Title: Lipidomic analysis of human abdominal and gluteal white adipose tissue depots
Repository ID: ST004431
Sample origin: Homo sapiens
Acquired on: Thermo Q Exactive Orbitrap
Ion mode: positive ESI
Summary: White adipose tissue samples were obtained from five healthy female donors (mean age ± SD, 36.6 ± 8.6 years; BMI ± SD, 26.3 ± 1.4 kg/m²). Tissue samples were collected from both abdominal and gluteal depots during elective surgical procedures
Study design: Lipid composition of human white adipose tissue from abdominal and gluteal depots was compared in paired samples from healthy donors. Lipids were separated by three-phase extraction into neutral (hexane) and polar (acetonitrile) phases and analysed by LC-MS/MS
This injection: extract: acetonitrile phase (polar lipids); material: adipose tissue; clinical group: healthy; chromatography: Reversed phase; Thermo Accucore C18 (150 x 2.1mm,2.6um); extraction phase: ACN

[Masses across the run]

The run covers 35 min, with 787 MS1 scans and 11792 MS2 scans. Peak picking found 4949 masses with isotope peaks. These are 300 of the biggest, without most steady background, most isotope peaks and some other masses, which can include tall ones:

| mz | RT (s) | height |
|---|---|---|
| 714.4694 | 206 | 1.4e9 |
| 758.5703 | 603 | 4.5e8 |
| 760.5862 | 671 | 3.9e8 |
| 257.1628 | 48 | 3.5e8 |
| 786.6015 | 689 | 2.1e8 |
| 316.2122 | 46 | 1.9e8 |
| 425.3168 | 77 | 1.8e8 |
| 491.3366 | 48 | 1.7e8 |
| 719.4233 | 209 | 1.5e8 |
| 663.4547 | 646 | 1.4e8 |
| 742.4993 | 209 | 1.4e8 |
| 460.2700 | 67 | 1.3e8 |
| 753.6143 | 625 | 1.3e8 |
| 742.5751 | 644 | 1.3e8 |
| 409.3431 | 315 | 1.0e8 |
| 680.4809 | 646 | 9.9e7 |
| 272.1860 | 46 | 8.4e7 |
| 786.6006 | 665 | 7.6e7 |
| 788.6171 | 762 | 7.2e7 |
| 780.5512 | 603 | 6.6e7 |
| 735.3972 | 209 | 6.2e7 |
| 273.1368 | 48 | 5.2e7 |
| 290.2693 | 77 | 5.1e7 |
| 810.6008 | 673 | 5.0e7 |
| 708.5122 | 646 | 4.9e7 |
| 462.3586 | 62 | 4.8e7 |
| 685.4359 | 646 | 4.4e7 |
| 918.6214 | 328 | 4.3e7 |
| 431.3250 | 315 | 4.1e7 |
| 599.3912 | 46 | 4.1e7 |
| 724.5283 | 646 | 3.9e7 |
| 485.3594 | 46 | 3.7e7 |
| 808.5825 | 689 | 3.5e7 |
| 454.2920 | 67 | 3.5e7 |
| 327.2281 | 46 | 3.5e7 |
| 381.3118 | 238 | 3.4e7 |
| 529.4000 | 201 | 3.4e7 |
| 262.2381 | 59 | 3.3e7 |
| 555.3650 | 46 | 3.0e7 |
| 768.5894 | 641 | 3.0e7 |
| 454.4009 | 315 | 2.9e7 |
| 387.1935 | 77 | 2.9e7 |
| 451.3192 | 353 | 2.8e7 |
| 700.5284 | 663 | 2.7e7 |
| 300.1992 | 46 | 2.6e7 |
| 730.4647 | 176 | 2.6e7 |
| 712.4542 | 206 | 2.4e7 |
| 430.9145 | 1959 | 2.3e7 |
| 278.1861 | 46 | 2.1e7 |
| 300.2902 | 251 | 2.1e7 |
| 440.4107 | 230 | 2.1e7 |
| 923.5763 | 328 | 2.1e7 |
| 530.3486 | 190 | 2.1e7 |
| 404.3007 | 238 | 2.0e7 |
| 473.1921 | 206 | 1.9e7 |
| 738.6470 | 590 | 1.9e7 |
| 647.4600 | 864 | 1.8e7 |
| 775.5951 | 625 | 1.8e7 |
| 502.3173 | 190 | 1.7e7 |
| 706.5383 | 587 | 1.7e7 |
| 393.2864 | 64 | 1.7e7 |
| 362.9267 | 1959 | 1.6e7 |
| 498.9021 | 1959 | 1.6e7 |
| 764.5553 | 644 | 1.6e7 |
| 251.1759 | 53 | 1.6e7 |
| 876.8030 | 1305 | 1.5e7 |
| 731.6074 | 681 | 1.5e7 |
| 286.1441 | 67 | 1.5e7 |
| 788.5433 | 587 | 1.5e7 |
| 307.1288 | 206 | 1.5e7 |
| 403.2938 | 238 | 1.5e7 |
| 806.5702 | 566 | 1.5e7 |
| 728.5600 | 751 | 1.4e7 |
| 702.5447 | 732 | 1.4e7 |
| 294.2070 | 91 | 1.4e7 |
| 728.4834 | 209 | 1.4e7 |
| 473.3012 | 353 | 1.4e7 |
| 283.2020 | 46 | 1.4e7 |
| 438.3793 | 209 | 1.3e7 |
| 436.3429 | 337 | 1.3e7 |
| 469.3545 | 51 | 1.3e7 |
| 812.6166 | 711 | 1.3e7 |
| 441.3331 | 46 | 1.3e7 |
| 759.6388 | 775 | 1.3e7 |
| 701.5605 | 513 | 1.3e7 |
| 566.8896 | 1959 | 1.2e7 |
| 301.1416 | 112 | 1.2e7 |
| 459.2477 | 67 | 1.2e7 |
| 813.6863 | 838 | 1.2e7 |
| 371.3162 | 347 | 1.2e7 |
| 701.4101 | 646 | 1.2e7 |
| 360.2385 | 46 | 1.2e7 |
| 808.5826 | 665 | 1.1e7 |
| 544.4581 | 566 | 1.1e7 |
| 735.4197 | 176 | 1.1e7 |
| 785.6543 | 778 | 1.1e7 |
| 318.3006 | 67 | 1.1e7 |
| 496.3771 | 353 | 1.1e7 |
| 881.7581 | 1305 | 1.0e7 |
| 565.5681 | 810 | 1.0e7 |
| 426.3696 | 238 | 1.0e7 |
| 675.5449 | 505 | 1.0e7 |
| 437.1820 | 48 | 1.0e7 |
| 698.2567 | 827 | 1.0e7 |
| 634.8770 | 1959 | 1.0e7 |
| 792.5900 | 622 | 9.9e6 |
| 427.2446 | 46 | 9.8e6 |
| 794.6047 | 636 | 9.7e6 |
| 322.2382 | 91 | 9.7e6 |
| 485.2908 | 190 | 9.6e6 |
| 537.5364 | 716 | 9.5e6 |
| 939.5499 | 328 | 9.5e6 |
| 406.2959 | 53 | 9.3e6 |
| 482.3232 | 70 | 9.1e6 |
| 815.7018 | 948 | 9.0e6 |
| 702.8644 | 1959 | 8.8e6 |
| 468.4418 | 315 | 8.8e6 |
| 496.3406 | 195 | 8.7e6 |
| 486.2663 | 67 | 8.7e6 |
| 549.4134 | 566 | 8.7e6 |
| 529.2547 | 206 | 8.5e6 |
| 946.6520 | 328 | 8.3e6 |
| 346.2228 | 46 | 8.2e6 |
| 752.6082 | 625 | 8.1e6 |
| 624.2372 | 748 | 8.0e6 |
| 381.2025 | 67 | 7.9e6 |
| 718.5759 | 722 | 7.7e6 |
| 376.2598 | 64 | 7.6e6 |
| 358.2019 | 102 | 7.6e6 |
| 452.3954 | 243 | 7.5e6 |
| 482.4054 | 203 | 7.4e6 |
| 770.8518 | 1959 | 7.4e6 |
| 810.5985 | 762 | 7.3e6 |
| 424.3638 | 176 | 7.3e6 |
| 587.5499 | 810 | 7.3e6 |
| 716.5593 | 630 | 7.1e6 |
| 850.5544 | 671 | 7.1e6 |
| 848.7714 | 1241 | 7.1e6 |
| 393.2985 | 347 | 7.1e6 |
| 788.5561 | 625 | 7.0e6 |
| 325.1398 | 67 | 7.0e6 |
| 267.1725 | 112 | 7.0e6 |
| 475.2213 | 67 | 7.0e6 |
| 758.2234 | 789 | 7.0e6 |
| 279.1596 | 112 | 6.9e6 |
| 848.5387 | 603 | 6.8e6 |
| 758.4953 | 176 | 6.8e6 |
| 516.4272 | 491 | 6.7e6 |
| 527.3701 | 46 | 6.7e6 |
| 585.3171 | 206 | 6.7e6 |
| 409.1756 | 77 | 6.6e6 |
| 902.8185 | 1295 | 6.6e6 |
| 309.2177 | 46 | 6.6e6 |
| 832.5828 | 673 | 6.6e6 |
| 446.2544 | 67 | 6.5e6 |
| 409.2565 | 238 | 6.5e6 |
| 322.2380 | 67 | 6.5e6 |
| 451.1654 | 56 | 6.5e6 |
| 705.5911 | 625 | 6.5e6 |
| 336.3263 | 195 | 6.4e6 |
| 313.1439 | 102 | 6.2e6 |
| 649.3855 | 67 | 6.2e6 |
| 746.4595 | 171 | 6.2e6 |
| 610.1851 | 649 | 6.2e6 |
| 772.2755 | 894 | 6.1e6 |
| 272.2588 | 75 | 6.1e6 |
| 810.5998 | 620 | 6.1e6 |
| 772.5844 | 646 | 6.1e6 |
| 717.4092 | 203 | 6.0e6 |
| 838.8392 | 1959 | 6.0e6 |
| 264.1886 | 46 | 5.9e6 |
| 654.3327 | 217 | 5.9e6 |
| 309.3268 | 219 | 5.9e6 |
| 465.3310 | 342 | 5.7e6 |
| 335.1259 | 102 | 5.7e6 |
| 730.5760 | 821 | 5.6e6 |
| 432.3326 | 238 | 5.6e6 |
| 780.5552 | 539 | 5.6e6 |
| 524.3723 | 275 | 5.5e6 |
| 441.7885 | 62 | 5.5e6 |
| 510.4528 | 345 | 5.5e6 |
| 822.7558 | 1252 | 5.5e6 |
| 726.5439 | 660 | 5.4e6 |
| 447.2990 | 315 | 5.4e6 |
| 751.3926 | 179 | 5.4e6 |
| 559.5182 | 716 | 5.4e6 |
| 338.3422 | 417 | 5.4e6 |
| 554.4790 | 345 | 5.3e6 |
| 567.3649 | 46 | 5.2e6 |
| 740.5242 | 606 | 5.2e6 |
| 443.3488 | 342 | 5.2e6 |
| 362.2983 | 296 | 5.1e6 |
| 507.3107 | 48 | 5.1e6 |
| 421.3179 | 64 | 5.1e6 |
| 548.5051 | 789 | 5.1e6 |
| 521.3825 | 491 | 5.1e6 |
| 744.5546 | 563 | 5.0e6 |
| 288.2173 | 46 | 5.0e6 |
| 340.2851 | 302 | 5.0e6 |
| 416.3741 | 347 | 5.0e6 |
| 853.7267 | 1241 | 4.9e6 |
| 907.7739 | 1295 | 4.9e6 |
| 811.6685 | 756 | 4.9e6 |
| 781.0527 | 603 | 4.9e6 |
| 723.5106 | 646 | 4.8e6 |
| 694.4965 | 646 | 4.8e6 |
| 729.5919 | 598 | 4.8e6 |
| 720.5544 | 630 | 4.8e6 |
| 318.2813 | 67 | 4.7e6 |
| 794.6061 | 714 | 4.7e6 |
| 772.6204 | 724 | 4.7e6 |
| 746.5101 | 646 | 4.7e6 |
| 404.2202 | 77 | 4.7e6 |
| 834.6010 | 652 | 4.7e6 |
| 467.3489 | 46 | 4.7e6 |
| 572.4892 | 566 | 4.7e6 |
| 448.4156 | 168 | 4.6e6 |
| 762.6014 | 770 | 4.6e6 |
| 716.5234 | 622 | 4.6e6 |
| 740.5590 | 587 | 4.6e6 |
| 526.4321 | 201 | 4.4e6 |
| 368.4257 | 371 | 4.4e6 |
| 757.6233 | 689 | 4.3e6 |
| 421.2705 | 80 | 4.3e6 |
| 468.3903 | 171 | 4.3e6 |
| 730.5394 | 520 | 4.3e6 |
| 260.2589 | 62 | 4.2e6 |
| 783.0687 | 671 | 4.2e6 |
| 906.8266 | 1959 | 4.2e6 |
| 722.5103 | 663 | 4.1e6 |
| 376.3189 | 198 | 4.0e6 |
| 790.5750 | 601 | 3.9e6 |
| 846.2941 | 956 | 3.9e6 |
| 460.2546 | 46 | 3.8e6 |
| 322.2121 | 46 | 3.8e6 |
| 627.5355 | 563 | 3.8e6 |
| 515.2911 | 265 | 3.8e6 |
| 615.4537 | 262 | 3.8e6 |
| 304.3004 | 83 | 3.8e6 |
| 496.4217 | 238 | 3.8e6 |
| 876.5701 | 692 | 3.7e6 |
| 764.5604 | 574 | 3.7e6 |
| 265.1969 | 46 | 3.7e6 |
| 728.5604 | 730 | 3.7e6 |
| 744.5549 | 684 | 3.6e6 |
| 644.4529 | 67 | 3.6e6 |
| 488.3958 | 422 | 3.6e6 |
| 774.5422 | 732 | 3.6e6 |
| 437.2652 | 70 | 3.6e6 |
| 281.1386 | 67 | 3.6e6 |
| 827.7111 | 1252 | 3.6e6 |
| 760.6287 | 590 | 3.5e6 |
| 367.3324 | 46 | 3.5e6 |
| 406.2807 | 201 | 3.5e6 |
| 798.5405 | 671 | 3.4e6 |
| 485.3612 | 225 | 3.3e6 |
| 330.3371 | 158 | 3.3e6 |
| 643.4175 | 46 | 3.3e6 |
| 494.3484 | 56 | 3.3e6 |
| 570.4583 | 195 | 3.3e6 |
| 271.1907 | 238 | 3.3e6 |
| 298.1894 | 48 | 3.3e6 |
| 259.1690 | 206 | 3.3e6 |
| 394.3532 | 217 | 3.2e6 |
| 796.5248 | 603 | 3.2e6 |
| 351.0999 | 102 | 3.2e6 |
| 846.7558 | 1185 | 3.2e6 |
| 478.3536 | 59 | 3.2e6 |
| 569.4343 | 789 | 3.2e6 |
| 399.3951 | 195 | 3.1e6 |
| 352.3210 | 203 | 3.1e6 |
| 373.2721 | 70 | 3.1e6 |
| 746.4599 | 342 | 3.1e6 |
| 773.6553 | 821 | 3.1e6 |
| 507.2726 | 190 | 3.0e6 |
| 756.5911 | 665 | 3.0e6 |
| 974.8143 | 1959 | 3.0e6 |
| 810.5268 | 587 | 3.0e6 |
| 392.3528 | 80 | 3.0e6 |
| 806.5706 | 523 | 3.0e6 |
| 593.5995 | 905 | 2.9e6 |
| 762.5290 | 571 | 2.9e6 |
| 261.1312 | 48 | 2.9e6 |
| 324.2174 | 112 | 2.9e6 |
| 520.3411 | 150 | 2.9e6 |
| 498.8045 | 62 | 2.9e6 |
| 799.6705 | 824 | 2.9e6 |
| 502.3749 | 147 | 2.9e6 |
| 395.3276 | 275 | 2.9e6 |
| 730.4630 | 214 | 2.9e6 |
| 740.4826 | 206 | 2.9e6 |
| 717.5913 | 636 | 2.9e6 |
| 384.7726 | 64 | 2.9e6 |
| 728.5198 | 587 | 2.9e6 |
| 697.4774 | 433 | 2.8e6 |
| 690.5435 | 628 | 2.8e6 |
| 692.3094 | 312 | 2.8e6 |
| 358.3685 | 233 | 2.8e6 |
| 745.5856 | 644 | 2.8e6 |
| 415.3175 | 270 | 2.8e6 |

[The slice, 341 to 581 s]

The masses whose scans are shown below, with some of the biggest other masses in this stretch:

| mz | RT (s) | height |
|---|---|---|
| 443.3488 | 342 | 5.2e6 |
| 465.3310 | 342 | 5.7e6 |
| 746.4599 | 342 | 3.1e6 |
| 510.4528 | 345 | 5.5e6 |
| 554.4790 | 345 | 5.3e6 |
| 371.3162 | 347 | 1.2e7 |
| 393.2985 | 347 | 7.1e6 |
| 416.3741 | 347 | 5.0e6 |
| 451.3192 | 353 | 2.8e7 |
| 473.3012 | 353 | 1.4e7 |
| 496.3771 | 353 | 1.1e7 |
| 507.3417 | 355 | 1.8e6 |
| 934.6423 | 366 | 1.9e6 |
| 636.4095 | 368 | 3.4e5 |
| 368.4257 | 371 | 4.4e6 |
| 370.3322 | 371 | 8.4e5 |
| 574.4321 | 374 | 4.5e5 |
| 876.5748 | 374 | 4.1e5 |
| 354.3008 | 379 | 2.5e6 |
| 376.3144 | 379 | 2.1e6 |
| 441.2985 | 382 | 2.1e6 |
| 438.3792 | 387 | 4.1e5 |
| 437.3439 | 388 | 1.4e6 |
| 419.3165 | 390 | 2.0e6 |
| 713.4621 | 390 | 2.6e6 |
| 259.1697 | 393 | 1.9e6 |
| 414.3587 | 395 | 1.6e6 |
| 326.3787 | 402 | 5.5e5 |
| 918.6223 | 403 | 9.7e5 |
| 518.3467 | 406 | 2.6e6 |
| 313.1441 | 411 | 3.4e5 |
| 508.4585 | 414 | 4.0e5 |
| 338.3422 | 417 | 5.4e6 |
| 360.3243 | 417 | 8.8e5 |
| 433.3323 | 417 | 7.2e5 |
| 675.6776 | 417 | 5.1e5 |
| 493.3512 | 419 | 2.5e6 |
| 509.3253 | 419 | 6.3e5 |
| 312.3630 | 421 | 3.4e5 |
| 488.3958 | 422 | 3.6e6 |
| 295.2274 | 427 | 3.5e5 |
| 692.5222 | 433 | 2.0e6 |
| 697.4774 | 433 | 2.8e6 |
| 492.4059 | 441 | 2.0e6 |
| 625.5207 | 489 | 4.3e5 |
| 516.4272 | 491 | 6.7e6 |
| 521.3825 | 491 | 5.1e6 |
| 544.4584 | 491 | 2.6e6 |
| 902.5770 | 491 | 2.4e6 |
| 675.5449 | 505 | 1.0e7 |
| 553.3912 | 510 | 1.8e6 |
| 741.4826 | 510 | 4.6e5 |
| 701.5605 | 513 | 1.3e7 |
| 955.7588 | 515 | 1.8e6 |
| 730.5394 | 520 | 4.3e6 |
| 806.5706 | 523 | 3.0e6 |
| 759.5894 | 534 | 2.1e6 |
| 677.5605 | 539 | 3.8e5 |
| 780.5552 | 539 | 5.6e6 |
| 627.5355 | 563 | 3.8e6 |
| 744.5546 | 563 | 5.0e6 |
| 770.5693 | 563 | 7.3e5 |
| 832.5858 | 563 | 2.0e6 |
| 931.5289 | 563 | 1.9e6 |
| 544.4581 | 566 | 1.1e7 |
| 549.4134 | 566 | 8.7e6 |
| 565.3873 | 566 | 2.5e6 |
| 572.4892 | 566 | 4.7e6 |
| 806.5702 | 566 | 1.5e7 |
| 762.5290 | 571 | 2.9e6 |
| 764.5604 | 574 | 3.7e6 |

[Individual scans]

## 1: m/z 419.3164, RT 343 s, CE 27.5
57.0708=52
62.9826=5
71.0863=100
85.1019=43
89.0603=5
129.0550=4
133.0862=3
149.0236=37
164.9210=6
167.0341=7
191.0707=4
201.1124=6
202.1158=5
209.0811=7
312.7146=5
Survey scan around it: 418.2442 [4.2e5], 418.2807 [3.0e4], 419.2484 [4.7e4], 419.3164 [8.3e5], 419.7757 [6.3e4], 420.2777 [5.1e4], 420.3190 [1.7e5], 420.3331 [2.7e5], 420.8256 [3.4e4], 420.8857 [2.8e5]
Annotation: Fragments with one fitting formula: 149.0236 C8H5O3+, 89.0603 C4H9O2+, 85.1019 C6H13+. Possible markers: 149.0236 (phthalate). No formula scored well. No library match.

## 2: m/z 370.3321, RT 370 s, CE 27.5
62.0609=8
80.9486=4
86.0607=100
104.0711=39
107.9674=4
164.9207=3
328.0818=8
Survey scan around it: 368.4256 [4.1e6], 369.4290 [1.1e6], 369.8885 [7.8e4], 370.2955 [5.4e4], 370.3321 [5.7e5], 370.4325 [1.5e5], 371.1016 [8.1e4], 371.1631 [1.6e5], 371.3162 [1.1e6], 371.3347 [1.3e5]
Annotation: C22H44NO3+; most likely C22H43NO3 as [M+H]+. No structure assigned.
Possible structures for C22H43NO3 [M+H]+ (probability):
  N-Stearoyl GABA, CCCCCCCCCCCCCCCCCC(=O)NCCCC(=O)O: 0.24
  other: 0.76
Annotated peaks:
  62.0609 = C2H8NO+
  86.0607 = C4H8NO+
  104.0711 = C4H10NO2+

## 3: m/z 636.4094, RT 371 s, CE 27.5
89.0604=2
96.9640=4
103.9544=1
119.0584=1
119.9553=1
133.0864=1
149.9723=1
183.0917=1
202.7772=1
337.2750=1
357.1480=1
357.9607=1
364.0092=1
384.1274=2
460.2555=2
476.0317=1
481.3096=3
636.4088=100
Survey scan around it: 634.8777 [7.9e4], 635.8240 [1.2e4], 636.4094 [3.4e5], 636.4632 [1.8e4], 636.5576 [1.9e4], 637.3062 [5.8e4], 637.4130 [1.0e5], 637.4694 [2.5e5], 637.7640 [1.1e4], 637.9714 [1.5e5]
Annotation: Fragments with one fitting formula: 133.0864 C6H13O3+, 89.0604 C4H9O2+. Possible markers: 133.0864 (polyethylene glycol unit), 89.0604 (polyethylene glycol unit). No formula scored well. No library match.

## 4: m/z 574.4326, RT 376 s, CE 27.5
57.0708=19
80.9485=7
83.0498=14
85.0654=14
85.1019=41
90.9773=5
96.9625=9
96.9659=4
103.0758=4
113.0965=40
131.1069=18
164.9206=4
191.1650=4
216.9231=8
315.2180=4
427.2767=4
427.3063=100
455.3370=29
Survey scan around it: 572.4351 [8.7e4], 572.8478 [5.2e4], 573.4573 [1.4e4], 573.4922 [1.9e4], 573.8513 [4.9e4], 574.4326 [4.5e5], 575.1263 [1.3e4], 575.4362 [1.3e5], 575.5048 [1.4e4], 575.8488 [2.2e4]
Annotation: C31H60NO8+; most likely C31H56O8 as [M+NH4]+. No structure assigned.
Possible structures for C31H56O8 [M+NH4]+ (probability):
  CCCCCCC(=O)OCC(COC(=O)CCCC)(COC(=O)CCCCCC)COC(=O)CCCCCC (in silico): 0.21
  other: 0.79
Annotated peaks:
  57.0708 = C4H9+
  83.0498 = C5H7O+
  85.0654 = C5H9O+
  85.1019 = C6H13+
  103.0758 = C5H11O2+
  113.0965 = C7H13O+
  131.1069 = C7H15O2+
  427.3063 = C24H43O6+ (C7H17NO2 lost)

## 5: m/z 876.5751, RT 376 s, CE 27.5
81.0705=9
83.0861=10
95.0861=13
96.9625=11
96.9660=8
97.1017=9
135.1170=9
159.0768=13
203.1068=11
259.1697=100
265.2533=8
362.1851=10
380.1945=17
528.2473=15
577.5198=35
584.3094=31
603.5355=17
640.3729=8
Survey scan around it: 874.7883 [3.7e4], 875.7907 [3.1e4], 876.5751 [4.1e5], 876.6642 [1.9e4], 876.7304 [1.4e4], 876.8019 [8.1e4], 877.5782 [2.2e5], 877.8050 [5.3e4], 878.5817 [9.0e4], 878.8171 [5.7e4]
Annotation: Fragments with one fitting formula: 159.0768 C6H11N2O3+, 135.1170 C10H15+, 97.1017 C7H13+, 95.0861 C7H11+, 83.0861 C6H11+, 81.0705 C6H9+. No formula scored well. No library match.

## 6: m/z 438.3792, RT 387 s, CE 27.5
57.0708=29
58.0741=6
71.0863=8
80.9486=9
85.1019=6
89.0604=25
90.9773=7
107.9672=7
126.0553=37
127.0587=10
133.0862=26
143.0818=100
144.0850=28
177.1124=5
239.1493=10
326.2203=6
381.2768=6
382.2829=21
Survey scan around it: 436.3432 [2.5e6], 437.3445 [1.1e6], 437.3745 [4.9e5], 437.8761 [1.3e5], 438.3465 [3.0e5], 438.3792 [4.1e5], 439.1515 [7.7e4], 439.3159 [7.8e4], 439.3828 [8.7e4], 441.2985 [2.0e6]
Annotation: Composition C23H52NO6+; not identified further. This scan alone may not settle the call.

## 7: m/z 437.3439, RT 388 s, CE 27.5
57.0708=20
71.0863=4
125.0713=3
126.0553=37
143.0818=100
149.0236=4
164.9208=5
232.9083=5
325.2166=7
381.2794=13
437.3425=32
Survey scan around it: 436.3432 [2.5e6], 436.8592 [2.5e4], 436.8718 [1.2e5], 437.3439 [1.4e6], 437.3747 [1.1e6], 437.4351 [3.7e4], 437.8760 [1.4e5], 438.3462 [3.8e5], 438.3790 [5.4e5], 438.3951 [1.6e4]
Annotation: Fragments with one fitting formula: 143.0818 C6H11N2O2+, 126.0553 C6H8NO2+. No formula scored well. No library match.

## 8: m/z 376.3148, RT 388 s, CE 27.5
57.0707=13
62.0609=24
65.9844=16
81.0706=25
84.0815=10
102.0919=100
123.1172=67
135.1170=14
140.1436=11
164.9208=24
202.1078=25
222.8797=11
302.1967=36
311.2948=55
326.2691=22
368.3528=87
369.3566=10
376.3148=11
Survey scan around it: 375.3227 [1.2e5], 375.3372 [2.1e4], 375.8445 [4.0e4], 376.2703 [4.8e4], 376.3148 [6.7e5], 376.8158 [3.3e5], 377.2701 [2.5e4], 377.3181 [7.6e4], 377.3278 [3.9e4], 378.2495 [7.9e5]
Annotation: Reads as multiply charged ion. This ion alone may not settle the call.

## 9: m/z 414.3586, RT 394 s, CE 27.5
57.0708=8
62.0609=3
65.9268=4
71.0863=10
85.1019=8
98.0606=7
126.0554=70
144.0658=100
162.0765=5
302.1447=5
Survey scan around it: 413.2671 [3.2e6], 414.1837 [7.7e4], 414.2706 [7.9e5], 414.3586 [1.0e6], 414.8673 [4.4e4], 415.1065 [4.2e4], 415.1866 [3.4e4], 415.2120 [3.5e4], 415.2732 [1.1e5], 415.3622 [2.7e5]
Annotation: Composition C24H48NO4+; not identified further.
Annotated peaks:
  57.0708 = C4H9+
  71.0863 = C5H11+
  85.1019 = C6H13+
  98.0606 = C5H8NO+
  126.0554 = C6H8NO2+
  144.0658 = C6H10NO3+
  162.0765 = C6H12NO4+

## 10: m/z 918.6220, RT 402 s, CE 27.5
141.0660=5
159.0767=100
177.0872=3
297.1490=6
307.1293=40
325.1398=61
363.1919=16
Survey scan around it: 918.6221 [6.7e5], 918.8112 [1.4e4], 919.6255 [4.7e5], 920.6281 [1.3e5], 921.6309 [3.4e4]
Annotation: Fragments with one fitting formula: 159.0767 C6H11N2O3+, 141.0660 C6H9N2O2+. No formula scored well. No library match.

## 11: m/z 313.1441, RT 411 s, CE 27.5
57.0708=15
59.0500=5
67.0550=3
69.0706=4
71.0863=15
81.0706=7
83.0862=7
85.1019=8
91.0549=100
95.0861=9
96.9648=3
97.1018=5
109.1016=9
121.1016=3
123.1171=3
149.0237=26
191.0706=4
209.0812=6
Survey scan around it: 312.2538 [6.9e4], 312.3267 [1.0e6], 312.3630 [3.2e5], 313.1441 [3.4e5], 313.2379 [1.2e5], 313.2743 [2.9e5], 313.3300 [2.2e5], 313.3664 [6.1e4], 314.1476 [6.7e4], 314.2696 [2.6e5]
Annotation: [M+H]+ of C19H20O4; probably Benzyl butyl phthalate, CCCCOC(=O)c1ccccc1C(=O)OCc1ccccc1 or a near isomer. Class: Benzene and substituted derivatives. The spectrum may be mixed.
Possible structures for C19H20O4 [M+H]+ (probability):
  Benzyl butyl phthalate, CCCCOC(=O)c1ccccc1C(=O)OCc1ccccc1: 0.18
  other: 0.82
Annotated peaks:
  57.0708 = C4H9+
  59.0500 = C3H7O+
  69.0706 = C5H9+
  71.0863 = C5H11+
  81.0706 = C6H9+
  83.0862 = C6H11+
  85.1019 = C6H13+
  91.0549 = C7H7+
  95.0861 = C7H11+
  97.1018 = C7H13+
  109.1016 = C8H13+
  149.0237 = C8H5O3+ (C11H16O lost)
  191.0706 = C11H11O3+ (C8H10O lost)
  209.0812 = C11H13O4+ (C8H8 lost)

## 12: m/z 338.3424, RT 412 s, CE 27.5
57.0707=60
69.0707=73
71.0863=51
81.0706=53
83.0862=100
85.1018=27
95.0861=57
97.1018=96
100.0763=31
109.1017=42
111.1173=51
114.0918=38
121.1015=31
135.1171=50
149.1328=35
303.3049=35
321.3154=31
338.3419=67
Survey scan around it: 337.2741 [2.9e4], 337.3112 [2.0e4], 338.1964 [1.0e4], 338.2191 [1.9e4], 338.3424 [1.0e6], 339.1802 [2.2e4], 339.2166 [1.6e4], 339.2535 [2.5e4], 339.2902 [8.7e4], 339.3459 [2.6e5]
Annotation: Composition C22H44NO+; not identified further. Class: Fatty Acyls. May be an in-source fragment.
Annotated peaks:
  57.0707 = C4H9+
  69.0707 = C5H9+
  71.0863 = C5H11+
  81.0706 = C6H9+
  83.0862 = C6H11+
  85.1018 = C6H13+
  95.0861 = C7H11+
  97.1018 = C7H13+
  100.0763 = C5H10NO+
  109.1017 = C8H13+
  111.1173 = C8H15+
  114.0918 = C6H12NO+
  121.1015 = C9H13+
  135.1171 = C10H15+
  149.1328 = C11H17+
  303.3049 = C22H39+ (H2O + NH3 lost)
  338.3419 = C22H44NO+ precursor

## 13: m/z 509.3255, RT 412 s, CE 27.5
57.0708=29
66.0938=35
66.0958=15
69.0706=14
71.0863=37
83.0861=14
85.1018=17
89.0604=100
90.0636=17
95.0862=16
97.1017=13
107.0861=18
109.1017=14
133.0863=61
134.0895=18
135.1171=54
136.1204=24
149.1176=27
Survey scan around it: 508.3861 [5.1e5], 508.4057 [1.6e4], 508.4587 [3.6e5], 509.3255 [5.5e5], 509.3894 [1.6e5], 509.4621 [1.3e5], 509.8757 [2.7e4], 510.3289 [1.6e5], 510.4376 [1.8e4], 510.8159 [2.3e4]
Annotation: Best ion formula, uncertain: C27H50KO6+.
Annotated peaks:
  57.0708 = C4H9+
  69.0706 = C5H9+
  71.0863 = C5H11+
  83.0861 = C6H11+
  85.1018 = C6H13+
  95.0862 = C7H11+
  97.1017 = C7H13+
  107.0861 = C8H11+
  109.1017 = C8H13+
  135.1171 = C10H15+
  149.1176 = C7H17O3+

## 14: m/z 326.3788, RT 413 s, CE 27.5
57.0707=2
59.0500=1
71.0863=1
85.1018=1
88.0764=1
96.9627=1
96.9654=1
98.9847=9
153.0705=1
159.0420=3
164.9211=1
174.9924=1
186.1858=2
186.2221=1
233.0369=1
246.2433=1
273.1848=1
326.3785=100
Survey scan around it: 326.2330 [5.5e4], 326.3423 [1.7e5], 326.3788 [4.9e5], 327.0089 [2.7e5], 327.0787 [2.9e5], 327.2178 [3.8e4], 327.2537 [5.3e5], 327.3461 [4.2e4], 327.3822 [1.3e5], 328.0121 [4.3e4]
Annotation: Best ion formula, uncertain: C22H48N+.

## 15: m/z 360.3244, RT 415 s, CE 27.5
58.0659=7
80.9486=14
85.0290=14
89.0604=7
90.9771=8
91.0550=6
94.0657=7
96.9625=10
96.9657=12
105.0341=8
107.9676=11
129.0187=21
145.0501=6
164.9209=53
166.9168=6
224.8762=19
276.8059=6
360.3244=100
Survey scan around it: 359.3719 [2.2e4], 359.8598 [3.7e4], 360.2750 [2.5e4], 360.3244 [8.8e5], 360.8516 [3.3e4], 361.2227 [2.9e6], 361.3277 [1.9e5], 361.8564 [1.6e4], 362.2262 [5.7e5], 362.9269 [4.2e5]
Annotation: Comes out with scan 12, and the two masses fit one molecule, C22H43NO, as [M+H]+ there and [M+Na]+ here. So this ion is probably C22H43NNaO+.

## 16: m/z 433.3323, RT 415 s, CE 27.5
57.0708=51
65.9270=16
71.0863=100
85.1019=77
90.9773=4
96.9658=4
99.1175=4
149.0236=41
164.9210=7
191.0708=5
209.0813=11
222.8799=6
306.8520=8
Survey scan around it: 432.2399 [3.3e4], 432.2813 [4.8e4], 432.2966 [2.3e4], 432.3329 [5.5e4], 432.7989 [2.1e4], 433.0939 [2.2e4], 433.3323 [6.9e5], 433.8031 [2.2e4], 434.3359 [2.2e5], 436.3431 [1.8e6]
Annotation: C27H45O4+; most likely C27H44O4 as [M+H]+. No structure assigned. Class: Benzene and substituted derivatives.
Possible structures for C27H44O4 [M+H]+ (probability):
  CC(C)CCCCCCCOC(=O)c1ccccc1C(=O)OCCCCCCC(C)C: 0.14
  2-O-decyl 1-O-nonyl benzene-1,2-dicarboxylate, CCCCCCCCCCOC(=O)c1ccccc1C(=O)OCCCCCCCCC: 0.09
  other: 0.77
Annotated peaks:
  57.0708 = C4H9+
  71.0863 = C5H11+
  85.1019 = C6H13+
  149.0236 = C8H5O3+
  191.0708 = C11H11O3+
  209.0813 = C11H13O4+

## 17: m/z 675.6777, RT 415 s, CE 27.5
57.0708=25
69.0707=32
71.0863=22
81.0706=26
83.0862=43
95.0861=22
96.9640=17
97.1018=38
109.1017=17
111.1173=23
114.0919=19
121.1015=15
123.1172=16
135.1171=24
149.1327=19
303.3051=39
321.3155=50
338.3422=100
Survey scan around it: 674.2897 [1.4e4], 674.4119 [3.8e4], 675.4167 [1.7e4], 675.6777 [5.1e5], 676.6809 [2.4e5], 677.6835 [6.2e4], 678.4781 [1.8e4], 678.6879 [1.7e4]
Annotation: Comes out with scan 12, and the two masses fit one molecule, C22H43NO, as [M+H]+ there and [2M+H]+ here. The ion is then C44H87N2O2+.
Annotated peaks:
  57.0708 = C4H9+
  69.0707 = C5H9+
  71.0863 = C5H11+
  81.0706 = C6H9+
  83.0862 = C6H11+
  95.0861 = C7H11+
  97.1018 = C7H13+
  109.1017 = C8H13+
  111.1173 = C8H15+
  114.0919 = C6H12NO+
  121.1015 = C9H13+
  123.1172 = C9H15+
  135.1171 = C10H15+
  149.1327 = C11H17+
  303.3051 = C22H39+
  338.3422 = C22H44NO+

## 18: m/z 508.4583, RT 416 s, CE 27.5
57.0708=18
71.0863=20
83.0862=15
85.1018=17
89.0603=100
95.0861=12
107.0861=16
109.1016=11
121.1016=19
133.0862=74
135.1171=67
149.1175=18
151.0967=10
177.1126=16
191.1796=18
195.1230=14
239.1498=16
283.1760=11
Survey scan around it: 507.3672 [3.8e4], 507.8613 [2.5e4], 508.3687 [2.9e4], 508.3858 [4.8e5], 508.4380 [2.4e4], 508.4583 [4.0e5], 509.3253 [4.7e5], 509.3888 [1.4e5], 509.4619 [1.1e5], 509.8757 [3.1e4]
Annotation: Best ion formula, uncertain: C28H62NO6+. This spectrum alone may not be enough to confirm it. The spectrum may be mixed.
Possible structures for C28H58O6 [M+NH4]+ (probability):
  2-[2-[2-[2-(2-octadecoxyethoxy)ethoxy]ethoxy]ethoxy]ethanol, CCCCCCCCCCCCCCCCCCOCCOCCOCCOCCOCCO: 0.32
  other: 0.68
Annotated peaks:
  57.0708 = C4H9+
  71.0863 = C5H11+
  83.0862 = C6H11+
  85.1018 = C6H13+
  95.0861 = C7H11+
  107.0861 = C8H11+
  109.1016 = C8H13+
  121.1016 = C9H13+
  135.1171 = C10H15+
  149.1175 = C7H17O3+
  151.0967 = C6H15O4+
  191.1796 = C14H23+
  195.1230 = C8H19O5+
  239.1498 = C10H23O6+

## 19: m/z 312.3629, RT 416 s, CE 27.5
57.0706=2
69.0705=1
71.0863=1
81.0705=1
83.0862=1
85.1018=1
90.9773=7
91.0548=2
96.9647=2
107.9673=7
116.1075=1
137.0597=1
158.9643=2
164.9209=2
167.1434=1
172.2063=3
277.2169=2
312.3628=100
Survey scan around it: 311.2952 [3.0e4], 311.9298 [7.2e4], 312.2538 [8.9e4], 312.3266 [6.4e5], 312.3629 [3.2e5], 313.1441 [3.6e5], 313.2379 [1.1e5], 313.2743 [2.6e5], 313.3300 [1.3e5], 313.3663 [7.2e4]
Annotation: Best ion formula, uncertain: C21H46N+. This spectrum alone may not be enough to confirm it. The spectrum may be mixed.

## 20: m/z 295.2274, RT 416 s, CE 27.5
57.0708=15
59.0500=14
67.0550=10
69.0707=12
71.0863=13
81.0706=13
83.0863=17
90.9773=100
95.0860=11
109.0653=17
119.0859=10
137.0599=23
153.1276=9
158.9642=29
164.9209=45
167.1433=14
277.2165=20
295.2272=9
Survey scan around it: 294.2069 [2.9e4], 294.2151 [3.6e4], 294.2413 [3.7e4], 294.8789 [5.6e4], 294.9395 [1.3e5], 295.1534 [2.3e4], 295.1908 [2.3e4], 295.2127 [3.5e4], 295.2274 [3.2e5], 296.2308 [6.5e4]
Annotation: Composition C18H31O3+; not identified further.
Annotated peaks:
  57.0708 = C4H9+
  59.0500 = C3H7O+
  67.0550 = C5H7+
  69.0707 = C5H9+
  71.0863 = C5H11+
  81.0706 = C6H9+
  83.0863 = C6H11+
  95.0860 = C7H11+
  109.0653 = C7H9O+ (C11H22O2 lost)
  119.0859 = C9H11+ (C9H20O3 lost)
  137.0599 = C8H9O2+ (C10H22O lost)
  153.1276 = C10H17O+ (C8H14O2 lost)
  167.1433 = C11H19O+ (C7H12O2 lost)
  277.2165 = C18H29O2+ (H2O lost)
  295.2272 = C18H31O3+ precursor

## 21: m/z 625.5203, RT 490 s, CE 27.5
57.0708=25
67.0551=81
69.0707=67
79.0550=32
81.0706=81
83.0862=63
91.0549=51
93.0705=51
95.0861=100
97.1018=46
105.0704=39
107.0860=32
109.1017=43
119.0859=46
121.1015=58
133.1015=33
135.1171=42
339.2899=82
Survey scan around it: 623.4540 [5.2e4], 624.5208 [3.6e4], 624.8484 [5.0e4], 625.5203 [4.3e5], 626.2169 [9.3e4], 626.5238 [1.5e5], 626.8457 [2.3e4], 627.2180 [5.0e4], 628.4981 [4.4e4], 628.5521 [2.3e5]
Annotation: Composition C41H69O4+; not identified further. Class: Glycerolipids.
Annotated peaks:
  57.0708 = C4H9+
  67.0551 = C5H7+
  69.0707 = C5H9+
  79.0550 = C6H7+
  81.0706 = C6H9+
  83.0862 = C6H11+
  91.0549 = C7H7+
  93.0705 = C7H9+
  95.0861 = C7H11+
  97.1018 = C7H13+
  105.0704 = C8H9+
  107.0860 = C8H11+
  109.1017 = C8H13+
  119.0859 = C9H11+
  121.1015 = C9H13+
  133.1015 = C10H13+
  135.1171 = C10H15+
  339.2899 = C21H39O3+

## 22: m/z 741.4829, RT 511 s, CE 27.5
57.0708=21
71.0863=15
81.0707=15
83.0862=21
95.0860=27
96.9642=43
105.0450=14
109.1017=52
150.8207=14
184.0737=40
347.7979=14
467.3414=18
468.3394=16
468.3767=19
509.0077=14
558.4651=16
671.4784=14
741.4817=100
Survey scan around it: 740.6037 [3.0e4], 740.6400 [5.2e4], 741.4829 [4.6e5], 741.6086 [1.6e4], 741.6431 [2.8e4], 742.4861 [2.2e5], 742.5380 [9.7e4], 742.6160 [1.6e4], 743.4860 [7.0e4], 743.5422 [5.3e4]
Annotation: Fragments with one fitting formula: 109.1017 C8H13+, 105.0450 C6H5N2+, 95.0860 C7H11+, 83.0862 C6H11+, 71.0863 C5H11+. No formula scored well. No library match.

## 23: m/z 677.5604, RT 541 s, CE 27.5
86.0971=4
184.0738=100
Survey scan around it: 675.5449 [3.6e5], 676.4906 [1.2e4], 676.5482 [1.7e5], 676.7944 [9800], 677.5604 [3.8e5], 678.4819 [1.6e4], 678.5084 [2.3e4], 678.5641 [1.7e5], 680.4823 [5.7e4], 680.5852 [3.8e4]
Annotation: Fragments are those of a sphingomyelin. Mass fits SM 32:0;O2, C37H77N2O6P, as [M+H]+.
Annotated peaks:
  184.0738 = C5H15NO4P+

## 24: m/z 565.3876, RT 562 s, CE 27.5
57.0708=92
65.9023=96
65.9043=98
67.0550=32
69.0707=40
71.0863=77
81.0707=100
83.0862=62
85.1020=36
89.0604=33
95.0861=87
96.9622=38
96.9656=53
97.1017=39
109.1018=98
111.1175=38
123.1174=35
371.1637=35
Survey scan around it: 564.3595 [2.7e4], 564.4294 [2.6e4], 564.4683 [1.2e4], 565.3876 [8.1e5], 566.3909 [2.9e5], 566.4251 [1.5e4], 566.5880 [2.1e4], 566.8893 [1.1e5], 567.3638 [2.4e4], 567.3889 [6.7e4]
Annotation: Best ion formula, uncertain: C31H58KO6+.
Annotated peaks:
  57.0708 = C4H9+
  67.0550 = C5H7+
  69.0707 = C5H9+
  71.0863 = C5H11+
  81.0707 = C6H9+
  83.0862 = C6H11+
  85.1020 = C6H13+
  95.0861 = C7H11+
  97.1017 = C7H13+
  109.1018 = C8H13+
  111.1175 = C8H15+
  123.1174 = C9H15+

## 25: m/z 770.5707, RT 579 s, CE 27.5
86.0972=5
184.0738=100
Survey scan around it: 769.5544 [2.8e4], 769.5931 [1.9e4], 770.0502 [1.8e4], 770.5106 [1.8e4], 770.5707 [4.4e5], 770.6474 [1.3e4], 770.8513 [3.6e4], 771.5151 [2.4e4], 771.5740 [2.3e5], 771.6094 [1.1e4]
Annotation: Composition C43H81NO8P+; not identified further. Class: Glycerophospholipids.
Annotated peaks:
  86.0972 = C5H12N+
  184.0738 = C5H15NO4P+

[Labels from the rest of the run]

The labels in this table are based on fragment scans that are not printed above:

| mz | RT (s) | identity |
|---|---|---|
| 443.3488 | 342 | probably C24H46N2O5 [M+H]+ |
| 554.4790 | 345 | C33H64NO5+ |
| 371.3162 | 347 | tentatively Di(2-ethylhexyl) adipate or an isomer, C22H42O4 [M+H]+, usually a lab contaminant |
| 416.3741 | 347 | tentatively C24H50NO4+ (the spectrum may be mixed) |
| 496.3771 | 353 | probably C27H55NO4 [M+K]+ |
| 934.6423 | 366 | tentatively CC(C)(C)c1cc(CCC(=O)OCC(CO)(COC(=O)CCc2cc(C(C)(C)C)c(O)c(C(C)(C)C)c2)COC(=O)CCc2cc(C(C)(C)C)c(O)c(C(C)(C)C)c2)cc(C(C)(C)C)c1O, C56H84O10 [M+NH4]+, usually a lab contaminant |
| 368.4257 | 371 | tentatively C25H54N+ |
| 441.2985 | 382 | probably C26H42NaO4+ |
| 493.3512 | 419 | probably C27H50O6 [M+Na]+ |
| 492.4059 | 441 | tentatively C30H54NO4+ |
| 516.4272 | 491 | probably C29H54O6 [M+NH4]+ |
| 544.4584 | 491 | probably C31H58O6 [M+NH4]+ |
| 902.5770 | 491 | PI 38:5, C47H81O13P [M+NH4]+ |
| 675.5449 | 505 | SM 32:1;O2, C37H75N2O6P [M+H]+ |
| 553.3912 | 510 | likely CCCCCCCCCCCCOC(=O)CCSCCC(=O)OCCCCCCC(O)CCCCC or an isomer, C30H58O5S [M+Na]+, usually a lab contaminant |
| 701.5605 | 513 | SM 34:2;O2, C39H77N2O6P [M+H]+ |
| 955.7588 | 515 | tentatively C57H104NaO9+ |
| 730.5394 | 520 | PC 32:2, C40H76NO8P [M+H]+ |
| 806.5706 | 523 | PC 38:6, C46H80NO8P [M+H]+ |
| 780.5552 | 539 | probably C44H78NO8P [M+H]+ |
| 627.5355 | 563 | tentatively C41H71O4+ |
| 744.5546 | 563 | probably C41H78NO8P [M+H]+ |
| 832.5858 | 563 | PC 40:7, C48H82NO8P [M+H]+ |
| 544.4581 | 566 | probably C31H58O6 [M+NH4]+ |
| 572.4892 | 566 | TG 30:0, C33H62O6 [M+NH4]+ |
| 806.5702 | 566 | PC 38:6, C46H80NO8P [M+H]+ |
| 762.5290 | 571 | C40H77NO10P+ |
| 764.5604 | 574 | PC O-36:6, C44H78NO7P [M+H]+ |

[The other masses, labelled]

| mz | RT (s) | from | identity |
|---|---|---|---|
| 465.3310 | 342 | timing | probably [M+Na]+ of the molecule that gives 443.3488 (C24H46N2O5) |
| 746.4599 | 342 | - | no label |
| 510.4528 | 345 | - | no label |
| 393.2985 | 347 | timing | probably [M+Na]+ of the molecule that gives 371.3162 (tentatively Di(2-ethylhexyl) adipate or an isomer), usually a lab contaminant |
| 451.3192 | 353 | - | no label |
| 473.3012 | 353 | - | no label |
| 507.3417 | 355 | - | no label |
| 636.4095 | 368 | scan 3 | no label |
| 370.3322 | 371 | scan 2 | probably C22H43NO3 [M+H]+ |
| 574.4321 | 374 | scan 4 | probably C31H56O8 [M+NH4]+ |
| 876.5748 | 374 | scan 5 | no label |
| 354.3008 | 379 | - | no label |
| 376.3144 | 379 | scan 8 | probably a multiply charged ion |
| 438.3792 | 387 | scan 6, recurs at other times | probably C23H52NO6+ (perhaps background, or a peak's tail) |
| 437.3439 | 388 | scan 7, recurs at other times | no label (perhaps background, or a peak's tail) |
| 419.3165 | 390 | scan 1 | no label |
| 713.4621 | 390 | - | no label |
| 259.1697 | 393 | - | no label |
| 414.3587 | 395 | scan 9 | C24H48NO4+ |
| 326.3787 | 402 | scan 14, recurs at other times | tentatively C22H48N+ (perhaps background, or a peak's tail) |
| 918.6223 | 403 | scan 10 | no label |
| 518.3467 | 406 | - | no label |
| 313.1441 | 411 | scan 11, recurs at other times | likely Benzyl butyl phthalate or an isomer, C19H20O4 [M+H]+ (the spectrum may be mixed), usually a lab contaminant (perhaps background, or a peak's tail) |
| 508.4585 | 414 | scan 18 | tentatively C28H62NO6+ (the spectrum may be mixed), in a PEG-type series, so probably a contaminant |
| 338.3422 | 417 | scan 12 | C22H44NO+, which with 360.3243 and 675.6776 fits [M+H]+ of C22H43NO |
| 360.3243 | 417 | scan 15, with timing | probably [M+Na]+ of the molecule that gives 338.3422 (C22H43NO) |
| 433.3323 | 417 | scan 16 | probably C27H44O4 [M+H]+ |
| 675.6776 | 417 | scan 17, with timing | probably [2M+H]+ of the molecule that gives 338.3422 (C22H43NO) |
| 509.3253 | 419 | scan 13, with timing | probably [M+K]+ of the molecule that gives 493.3512 (C27H50O6) |
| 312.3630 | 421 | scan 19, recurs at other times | tentatively C21H46N+ (the spectrum may be mixed) (perhaps background, or a peak's tail) |
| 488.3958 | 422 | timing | probably [M+NH4]+ of the molecule that gives 493.3512 (C27H50O6) |
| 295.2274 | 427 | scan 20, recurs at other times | C18H31O3+ (perhaps background, or a peak's tail) |
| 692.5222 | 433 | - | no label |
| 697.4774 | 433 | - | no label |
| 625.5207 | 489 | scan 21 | C41H69O4+ |
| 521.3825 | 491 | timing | probably [M+Na]+ of the molecule that gives 516.4272 (C29H54O6) |
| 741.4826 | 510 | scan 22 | no label |
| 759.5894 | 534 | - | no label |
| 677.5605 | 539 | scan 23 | SM 32:0;O2, C37H77N2O6P [M+H]+ |
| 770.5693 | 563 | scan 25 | C43H81NO8P+ |
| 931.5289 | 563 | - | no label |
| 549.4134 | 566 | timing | probably [M+Na]+ of the molecule that gives 544.4581 (C31H58O6) |
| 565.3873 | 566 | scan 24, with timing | probably [M+K]+ of the molecule that gives 544.4581 (C31H58O6) |

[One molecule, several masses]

- At 342 s, 2 masses probably come from one molecule, C24H46N2O5: 443.3488 [M+H]+ and 465.3310 [M+Na]+.
- At 347 s, 2 masses probably come from one molecule, tentatively Di(2-ethylhexyl) adipate or an isomer (C22H42O4), usually a lab contaminant: 371.3162 [M+H]+ and 393.2985 [M+Na]+.
- At 417 s, 3 masses probably come from one molecule, C22H43NO: 338.3422 [M+H]+, 360.3243 [M+Na]+ and 675.6776 [2M+H]+.
- At 419 s, 3 masses probably come from one molecule, C27H50O6: 493.3512 [M+Na]+, 488.3958 [M+NH4]+ and 509.3253 [M+K]+.
- At 491 s, 2 masses probably come from one molecule, C29H54O6: 516.4272 [M+NH4]+ and 521.3825 [M+Na]+.
- At 566 s, 3 masses probably come from one molecule, C31H58O6: 544.4581 [M+NH4]+, 549.4134 [M+Na]+ and 565.3873 [M+K]+.